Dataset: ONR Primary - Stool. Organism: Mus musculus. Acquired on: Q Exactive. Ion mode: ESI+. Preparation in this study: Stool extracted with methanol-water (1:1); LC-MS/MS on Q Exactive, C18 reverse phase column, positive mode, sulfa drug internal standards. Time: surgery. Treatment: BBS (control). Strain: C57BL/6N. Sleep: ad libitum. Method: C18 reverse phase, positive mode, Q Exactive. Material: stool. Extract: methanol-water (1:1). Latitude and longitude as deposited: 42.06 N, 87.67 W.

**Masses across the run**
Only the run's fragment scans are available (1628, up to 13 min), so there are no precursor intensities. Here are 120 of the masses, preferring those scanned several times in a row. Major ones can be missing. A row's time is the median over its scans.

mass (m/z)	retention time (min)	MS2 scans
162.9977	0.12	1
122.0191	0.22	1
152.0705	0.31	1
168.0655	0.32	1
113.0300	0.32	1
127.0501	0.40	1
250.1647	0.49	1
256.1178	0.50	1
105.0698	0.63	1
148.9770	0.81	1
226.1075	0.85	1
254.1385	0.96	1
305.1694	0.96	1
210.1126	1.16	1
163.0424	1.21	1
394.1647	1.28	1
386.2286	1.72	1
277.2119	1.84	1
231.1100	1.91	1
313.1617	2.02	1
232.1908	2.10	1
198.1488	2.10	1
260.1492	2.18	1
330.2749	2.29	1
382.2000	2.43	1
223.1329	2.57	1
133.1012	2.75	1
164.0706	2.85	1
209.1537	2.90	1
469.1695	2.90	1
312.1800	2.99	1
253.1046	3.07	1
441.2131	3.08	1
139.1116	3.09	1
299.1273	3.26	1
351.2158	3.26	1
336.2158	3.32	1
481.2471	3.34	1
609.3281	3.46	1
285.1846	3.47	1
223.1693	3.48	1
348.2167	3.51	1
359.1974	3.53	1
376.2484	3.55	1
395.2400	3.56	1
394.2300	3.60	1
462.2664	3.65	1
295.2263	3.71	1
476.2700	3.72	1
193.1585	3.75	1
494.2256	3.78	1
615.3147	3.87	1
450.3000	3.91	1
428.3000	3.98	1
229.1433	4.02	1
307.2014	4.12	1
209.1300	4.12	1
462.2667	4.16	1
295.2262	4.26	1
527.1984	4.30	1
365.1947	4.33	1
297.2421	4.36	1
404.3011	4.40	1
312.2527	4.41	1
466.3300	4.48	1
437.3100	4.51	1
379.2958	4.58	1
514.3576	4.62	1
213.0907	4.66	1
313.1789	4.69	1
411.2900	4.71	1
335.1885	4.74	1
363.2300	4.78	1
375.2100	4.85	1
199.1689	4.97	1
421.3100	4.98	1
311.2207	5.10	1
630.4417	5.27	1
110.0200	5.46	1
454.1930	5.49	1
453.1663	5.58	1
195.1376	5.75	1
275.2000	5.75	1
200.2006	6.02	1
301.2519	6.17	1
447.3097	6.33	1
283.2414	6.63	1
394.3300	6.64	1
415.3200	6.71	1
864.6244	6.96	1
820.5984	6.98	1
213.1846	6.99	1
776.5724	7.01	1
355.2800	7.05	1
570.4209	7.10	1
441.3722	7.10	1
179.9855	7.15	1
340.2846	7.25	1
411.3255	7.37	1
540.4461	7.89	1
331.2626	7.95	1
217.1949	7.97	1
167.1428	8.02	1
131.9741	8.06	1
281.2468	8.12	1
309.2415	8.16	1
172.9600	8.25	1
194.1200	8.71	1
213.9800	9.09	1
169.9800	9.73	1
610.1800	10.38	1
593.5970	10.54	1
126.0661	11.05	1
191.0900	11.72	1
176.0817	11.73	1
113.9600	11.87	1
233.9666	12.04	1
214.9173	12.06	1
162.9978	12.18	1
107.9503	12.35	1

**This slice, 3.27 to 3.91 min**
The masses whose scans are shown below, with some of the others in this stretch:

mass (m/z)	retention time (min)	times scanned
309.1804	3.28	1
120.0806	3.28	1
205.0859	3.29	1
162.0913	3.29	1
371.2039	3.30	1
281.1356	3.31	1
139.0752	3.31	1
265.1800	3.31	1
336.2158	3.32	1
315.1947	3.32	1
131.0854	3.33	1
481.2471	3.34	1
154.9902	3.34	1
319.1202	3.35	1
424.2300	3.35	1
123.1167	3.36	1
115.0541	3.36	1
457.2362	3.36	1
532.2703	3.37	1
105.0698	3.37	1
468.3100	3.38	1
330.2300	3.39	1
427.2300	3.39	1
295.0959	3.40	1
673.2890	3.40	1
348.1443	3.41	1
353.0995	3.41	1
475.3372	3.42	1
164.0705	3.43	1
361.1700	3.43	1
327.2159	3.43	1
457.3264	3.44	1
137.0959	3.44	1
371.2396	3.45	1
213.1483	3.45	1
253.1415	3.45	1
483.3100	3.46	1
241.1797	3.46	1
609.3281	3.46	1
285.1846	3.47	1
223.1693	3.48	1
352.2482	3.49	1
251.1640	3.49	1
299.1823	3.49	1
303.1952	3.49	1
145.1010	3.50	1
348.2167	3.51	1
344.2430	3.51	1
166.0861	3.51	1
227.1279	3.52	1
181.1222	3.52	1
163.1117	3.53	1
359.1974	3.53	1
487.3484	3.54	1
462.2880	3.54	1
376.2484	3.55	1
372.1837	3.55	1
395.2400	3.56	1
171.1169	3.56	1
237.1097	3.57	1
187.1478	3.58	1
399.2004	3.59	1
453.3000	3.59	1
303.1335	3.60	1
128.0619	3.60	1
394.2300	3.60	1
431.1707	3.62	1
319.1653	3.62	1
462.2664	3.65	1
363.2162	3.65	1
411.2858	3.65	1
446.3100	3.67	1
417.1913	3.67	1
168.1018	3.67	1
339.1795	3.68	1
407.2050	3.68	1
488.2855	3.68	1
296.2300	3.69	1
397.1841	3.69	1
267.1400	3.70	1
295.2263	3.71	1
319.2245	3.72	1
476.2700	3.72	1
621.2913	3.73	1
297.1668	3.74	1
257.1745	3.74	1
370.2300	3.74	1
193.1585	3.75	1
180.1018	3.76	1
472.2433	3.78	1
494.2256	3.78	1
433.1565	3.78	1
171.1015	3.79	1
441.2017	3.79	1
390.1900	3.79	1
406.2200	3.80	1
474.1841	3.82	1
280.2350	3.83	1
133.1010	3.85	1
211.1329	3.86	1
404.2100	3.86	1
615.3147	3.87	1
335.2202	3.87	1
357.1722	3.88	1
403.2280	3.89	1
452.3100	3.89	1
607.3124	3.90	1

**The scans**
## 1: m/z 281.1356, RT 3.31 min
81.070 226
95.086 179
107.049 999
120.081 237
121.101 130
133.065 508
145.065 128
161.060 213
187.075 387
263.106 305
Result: Low-mass fragments fit 121.101 C9H13+, 120.081 C8H10N+, 95.086 C7H11+, 81.070 C6H9+. Commonly read as 120.081 (phenylalanine immonium), though other structures fit. Tentative formulas, best first: C13H22NaO5+ 0.09.

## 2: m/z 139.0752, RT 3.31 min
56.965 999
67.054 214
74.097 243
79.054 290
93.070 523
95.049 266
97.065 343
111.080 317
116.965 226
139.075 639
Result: Mass differences fit CO to 111.080, C2H2O to 97.065, CH2O2 to 93.070, C2H4O2 to 79.054. The ion is C8H11O2+.

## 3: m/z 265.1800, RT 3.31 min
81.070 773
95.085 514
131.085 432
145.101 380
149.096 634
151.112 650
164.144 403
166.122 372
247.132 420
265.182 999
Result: Low-mass fragments fit 151.112 C10H15O+, 149.096 C10H13O+, 131.085 C10H11+, 95.085 C7H11+, 81.070 C6H9+.

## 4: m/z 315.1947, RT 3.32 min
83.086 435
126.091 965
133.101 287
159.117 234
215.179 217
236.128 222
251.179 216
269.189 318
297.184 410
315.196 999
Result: Mass differences fit H2O to 297.184, CH2O2 to 269.189, CH2O2 + H2O to 251.179. The ion is C20H27O3+.

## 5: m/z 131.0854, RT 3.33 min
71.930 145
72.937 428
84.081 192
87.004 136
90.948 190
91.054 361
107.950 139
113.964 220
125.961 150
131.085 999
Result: Low-mass fragments fit 91.054 C7H7+. Commonly read as 91.054 (benzyl or tropylium), though other structures fit.

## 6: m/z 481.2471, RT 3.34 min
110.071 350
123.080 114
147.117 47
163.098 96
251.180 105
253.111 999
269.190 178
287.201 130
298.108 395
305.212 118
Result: Low-mass fragments fit 110.071 C5H8N3+. Commonly read as 110.071 (histidine immonium), though other structures fit. Tentative formulas, best first: C23H37N4O5S+ 0.09.

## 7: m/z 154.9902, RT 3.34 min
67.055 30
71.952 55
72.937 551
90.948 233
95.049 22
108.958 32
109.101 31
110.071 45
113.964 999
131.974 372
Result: Reads as inorganic or metal-containing ion.

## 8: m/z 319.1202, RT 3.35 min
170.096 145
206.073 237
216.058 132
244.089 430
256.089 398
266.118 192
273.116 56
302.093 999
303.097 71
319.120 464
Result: Reads as metal adduct ion.

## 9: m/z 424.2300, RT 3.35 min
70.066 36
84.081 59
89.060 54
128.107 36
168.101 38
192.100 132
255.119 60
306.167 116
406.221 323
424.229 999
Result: Mass differences fit H2O to 406.221. Ion formula probably C20H35NNaO7+. This ion alone may not settle the call.

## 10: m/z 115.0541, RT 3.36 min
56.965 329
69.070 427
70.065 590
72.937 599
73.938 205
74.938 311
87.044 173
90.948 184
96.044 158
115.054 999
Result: Unassigned.

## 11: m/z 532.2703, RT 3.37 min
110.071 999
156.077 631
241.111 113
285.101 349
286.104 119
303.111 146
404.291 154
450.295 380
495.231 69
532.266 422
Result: Low-mass fragments fit 156.077 C6H10N3O2+, 110.071 C5H8N3+. Commonly read as 110.071 (histidine immonium), though other structures fit.

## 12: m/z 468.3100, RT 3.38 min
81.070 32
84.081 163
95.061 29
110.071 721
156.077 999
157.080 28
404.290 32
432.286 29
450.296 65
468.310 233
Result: Low-mass fragments fit 156.077 C6H10N3O2+, 110.071 C5H8N3+, 84.081 C5H10N+. Commonly read as 110.071 (histidine immonium), 84.081 (lysine or pipecolate immonium), though other structures fit.

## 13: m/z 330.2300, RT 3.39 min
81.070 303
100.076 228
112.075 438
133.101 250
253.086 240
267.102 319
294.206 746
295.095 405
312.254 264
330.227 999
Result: Low-mass fragments fit 100.076 C5H10NO+, 81.070 C6H9+.

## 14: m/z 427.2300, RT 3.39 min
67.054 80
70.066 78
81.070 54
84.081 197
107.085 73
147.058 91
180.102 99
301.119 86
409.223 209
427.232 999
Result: Low-mass fragments fit 107.085 C8H11+, 84.081 C5H10N+, 81.070 C6H9+, 70.066 C4H8N+, 67.054 C5H7+. Commonly read as 84.081 (lysine or pipecolate immonium), 70.066 (proline immonium), though other structures fit.

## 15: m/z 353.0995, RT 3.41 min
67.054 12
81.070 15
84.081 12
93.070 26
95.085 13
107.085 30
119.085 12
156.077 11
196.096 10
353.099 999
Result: Low-mass fragments fit 107.085 C8H11+, 95.085 C7H11+, 93.070 C7H9+, 81.070 C6H9+, 67.054 C5H7+.

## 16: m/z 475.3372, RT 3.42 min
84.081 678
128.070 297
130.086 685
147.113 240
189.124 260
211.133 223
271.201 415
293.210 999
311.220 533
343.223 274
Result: Ion formula probably C24H47N2O7+.

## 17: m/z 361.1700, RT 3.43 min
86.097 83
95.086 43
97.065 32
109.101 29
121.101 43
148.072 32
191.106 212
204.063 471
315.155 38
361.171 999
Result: Low-mass fragments fit 121.101 C9H13+, 109.101 C8H13+, 97.065 C6H9O+, 95.086 C7H11+, 86.097 C5H12N+. Commonly read as 86.097 (leucine or isoleucine immonium), though other structures fit.

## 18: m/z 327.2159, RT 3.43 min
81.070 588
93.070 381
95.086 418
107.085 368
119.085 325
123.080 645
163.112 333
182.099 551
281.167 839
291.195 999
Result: Mass differences fit 2 H2O to 291.195. Ion formula probably C18H31O5+.

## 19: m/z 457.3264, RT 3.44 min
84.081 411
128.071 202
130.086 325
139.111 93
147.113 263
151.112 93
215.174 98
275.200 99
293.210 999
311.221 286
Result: Ion formula probably C24H45N2O6+. A better scan would help confirm this.

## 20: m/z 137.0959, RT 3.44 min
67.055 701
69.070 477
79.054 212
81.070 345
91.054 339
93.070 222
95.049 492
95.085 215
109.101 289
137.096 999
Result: Mass differences fit CO to 109.101, C2H2O to 95.085, C3H6 to 95.049, C2H6O to 91.054. Low-mass fragments fit 95.049 C6H7O+, 91.054 C7H7+, 81.070 C6H9+, 69.070 C5H9+, 67.055 C5H7+. Commonly read as 91.054 (benzyl or tropylium), though other structures fit.

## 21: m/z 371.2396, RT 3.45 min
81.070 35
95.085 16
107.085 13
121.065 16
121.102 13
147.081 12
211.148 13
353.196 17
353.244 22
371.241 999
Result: Low-mass fragments fit 121.102 C9H13+, 121.065 C8H9O+, 107.085 C8H11+, 95.085 C7H11+, 81.070 C6H9+.

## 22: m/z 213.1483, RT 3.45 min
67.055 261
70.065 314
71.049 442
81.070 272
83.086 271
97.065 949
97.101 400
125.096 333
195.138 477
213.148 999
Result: Mass differences fit H2O to 195.138. Low-mass fragments fit 125.096 C8H13O+, 97.101 C7H13+, 97.065 C6H9O+, 81.070 C6H9+, 71.049 C4H7O+.

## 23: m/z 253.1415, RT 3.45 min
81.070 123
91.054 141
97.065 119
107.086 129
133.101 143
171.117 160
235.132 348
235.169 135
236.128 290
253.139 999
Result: Mass differences fit H2O to 235.132. Low-mass fragments fit 133.101 C10H13+, 97.065 C6H9O+, 81.070 C6H9+.

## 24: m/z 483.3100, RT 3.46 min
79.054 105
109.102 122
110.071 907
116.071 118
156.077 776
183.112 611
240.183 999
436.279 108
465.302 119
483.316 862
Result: Low-mass fragments fit 116.071 C5H10NO2+, 110.071 C5H8N3+, 109.102 C8H13+, 79.054 C6H7+. Commonly read as 110.071 (histidine immonium), though other structures fit. Tentative formulas, best first: C23H43N6O3S+ 0.13.

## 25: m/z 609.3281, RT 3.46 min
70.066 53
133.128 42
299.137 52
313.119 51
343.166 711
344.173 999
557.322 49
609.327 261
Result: Ion formula probably C33H45N4O7+. Likely class: Tetrapyrroles and derivatives.

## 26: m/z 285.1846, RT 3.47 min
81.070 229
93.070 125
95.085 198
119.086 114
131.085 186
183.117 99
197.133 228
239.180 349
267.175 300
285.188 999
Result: Mass differences fit H2O to 267.175, CH2O2 to 239.180. Low-mass fragments fit 131.085 C10H11+, 119.086 C9H11+, 95.085 C7H11+, 93.070 C7H9+, 81.070 C6H9+.

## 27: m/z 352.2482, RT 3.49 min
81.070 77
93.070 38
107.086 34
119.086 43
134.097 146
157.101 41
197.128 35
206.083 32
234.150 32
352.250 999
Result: Ion formula probably C20H34NO4+.

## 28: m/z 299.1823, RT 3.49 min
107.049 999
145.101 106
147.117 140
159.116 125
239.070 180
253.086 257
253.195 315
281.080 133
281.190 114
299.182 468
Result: Low-mass fragments fit 159.116 C12H15+, 147.117 C11H15+, 145.101 C11H13+.

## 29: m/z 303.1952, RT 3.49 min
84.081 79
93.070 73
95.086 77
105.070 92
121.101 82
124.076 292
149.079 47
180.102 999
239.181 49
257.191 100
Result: Mass differences fit CH2O2 to 257.191. The ion is C19H27O3+. This ion alone may not settle the call. Much of the strong signal is not assigned to this ion.

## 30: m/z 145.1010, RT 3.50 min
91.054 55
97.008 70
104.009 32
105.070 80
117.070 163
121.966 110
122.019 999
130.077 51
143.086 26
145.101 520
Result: Mass differences fit C2H4 to 117.070. The ion is C11H13+. Much of the strong signal is not assigned to this ion.

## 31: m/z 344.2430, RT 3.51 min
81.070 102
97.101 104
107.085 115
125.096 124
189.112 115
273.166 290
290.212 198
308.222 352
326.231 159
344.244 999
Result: Mass differences fit 2 H2O to 308.222, 3 H2O to 290.212. Likely formula C18H33NO5 ([M+H]+, ion C18H34NO5+).

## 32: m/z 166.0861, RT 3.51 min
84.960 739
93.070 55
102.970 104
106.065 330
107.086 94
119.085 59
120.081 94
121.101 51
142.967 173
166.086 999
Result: Mass differences fit CH2O2 to 120.081, C2H4O2 to 106.065. Likely formula C9H11NO2 ([M+H]+, ion C9H12NO2+).

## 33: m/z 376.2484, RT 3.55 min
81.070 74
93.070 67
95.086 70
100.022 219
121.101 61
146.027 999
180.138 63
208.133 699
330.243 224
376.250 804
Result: Mass differences fit CH2O2 to 330.243. Ion formula probably C22H34NO4+.

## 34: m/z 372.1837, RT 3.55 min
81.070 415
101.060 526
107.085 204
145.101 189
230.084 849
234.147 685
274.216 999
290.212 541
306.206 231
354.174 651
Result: Mass differences fit H2O to 354.174. Ion formula probably C18H30NO5S+.

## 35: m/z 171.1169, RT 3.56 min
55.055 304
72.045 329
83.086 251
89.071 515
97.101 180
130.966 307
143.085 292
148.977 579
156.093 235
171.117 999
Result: Mass differences fit C2H4 to 143.085. Ion formula probably C13H15+. Possibly formed in the source.

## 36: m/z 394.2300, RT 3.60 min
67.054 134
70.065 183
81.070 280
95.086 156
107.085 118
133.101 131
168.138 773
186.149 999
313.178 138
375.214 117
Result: Low-mass fragments fit 168.138 C10H18NO+, 95.086 C7H11+, 81.070 C6H9+, 70.065 C4H8N+, 67.054 C5H7+. Commonly read as 70.065 (proline immonium), though other structures fit.

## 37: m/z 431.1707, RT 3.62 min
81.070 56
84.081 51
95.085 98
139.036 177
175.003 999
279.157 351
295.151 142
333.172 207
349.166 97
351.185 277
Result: Low-mass fragments fit 95.085 C7H11+, 84.081 C5H10N+, 81.070 C6H9+.

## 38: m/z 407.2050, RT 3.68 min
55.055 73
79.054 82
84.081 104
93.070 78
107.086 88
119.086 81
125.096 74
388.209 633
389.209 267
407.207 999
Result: Low-mass fragments fit 119.086 C9H11+, 107.086 C8H11+, 93.070 C7H9+, 84.081 C5H10N+, 79.054 C6H7+. Commonly read as 84.081 (lysine or pipecolate immonium), though other structures fit.

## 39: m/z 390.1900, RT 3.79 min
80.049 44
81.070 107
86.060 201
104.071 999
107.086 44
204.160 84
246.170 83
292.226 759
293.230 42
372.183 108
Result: Ion formula probably C21H28NO6+.

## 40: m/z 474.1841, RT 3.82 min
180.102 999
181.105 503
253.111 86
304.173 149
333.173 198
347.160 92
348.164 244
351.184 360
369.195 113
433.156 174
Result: Unassigned.

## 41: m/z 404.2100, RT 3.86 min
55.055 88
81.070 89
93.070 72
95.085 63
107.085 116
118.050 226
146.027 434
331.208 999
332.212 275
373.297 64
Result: Low-mass fragments fit 118.050 C4H8NO3+, 107.085 C8H11+, 93.070 C7H9+, 81.070 C6H9+, 55.055 C4H7+.

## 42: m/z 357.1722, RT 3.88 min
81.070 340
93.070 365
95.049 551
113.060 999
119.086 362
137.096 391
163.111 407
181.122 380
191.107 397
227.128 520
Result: Ion formula probably C18H29O5S+.

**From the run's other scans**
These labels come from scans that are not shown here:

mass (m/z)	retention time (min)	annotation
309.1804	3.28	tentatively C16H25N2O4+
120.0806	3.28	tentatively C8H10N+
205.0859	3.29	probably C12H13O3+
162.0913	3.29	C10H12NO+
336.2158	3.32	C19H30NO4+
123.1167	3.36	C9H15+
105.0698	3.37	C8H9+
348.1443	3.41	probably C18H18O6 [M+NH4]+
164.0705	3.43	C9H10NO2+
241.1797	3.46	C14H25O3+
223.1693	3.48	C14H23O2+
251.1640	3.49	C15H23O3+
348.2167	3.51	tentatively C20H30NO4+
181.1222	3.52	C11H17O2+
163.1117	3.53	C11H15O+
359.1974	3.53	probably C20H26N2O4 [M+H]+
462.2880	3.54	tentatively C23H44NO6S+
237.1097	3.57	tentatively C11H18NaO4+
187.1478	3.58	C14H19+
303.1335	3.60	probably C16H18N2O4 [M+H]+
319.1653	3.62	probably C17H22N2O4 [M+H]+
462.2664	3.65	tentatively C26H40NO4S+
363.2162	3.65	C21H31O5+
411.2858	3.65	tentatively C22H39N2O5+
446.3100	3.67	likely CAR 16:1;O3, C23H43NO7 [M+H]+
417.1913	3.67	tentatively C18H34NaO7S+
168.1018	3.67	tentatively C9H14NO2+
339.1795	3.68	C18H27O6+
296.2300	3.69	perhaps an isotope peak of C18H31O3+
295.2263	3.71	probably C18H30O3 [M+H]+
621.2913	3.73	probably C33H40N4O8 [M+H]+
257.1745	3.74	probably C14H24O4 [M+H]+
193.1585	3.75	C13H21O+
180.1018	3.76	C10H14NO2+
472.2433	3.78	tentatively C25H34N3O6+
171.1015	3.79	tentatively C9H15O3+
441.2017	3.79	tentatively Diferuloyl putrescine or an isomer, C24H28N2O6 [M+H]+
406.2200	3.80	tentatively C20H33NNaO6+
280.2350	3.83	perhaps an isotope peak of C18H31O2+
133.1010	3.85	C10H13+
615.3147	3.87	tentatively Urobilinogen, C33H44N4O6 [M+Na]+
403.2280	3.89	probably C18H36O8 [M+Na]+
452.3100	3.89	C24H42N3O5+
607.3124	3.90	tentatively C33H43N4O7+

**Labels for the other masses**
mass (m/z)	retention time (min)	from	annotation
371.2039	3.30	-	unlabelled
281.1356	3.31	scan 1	unlabelled
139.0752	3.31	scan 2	C8H11O2+
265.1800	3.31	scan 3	unlabelled
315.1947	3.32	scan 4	C20H27O3+
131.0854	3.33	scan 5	unlabelled
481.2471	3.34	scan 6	unlabelled
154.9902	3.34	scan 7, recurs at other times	probably an inorganic or metal-containing ion (perhaps background, or a peak's tail)
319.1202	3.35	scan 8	probably a metal adduct ion
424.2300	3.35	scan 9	tentatively C20H35NNaO7+
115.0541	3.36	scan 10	unlabelled
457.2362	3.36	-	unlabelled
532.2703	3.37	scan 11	unlabelled
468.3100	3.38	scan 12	unlabelled
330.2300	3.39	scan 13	unlabelled
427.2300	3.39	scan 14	unlabelled
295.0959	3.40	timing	probably [M+H-2H2O]+ of the molecule that gives 348.1443 (C18H18O6)
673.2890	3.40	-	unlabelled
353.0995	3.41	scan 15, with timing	probably [M+Na]+ of the molecule that gives 348.1443 (C18H18O6)
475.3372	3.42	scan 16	tentatively C24H47N2O7+
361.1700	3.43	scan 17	unlabelled
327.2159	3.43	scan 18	tentatively C18H31O5+
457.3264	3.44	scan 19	tentatively C24H45N2O6+
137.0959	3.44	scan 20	unlabelled
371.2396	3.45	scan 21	unlabelled
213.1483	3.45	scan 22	unlabelled
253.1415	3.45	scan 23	unlabelled
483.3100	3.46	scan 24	unlabelled
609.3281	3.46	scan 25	tentatively C33H45N4O7+
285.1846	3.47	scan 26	unlabelled
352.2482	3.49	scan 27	tentatively C20H34NO4+
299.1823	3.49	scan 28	unlabelled
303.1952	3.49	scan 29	probably C19H27O3+ (the spectrum may be mixed)
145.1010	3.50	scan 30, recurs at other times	probably C11H13+ (the spectrum may be mixed) (perhaps background, or a peak's tail)
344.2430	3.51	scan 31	probably C18H33NO5 [M+H]+
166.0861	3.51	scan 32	probably C9H11NO2 [M+H]+
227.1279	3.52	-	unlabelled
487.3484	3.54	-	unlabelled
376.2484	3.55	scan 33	tentatively C22H34NO4+
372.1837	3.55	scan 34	tentatively C18H30NO5S+
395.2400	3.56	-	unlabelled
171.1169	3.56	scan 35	tentatively C13H15+
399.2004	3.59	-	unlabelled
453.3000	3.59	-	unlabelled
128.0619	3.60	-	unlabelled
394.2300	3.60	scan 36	unlabelled
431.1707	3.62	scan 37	unlabelled
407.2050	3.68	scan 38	unlabelled
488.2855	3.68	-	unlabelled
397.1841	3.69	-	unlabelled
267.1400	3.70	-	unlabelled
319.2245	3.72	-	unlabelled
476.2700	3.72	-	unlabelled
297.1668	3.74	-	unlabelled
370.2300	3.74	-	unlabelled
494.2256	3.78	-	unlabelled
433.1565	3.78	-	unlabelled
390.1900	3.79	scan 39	tentatively C21H28NO6+
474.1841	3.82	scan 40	unlabelled
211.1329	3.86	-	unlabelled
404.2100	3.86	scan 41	unlabelled
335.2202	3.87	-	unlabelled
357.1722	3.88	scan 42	tentatively C18H29O5S+

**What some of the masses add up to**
- At 3.41 min, 3 masses probably come from one molecule, C18H18O6: 348.1443 [M+NH4]+, 353.0995 [M+Na]+ and 295.0959 [M+H-2H2O]+.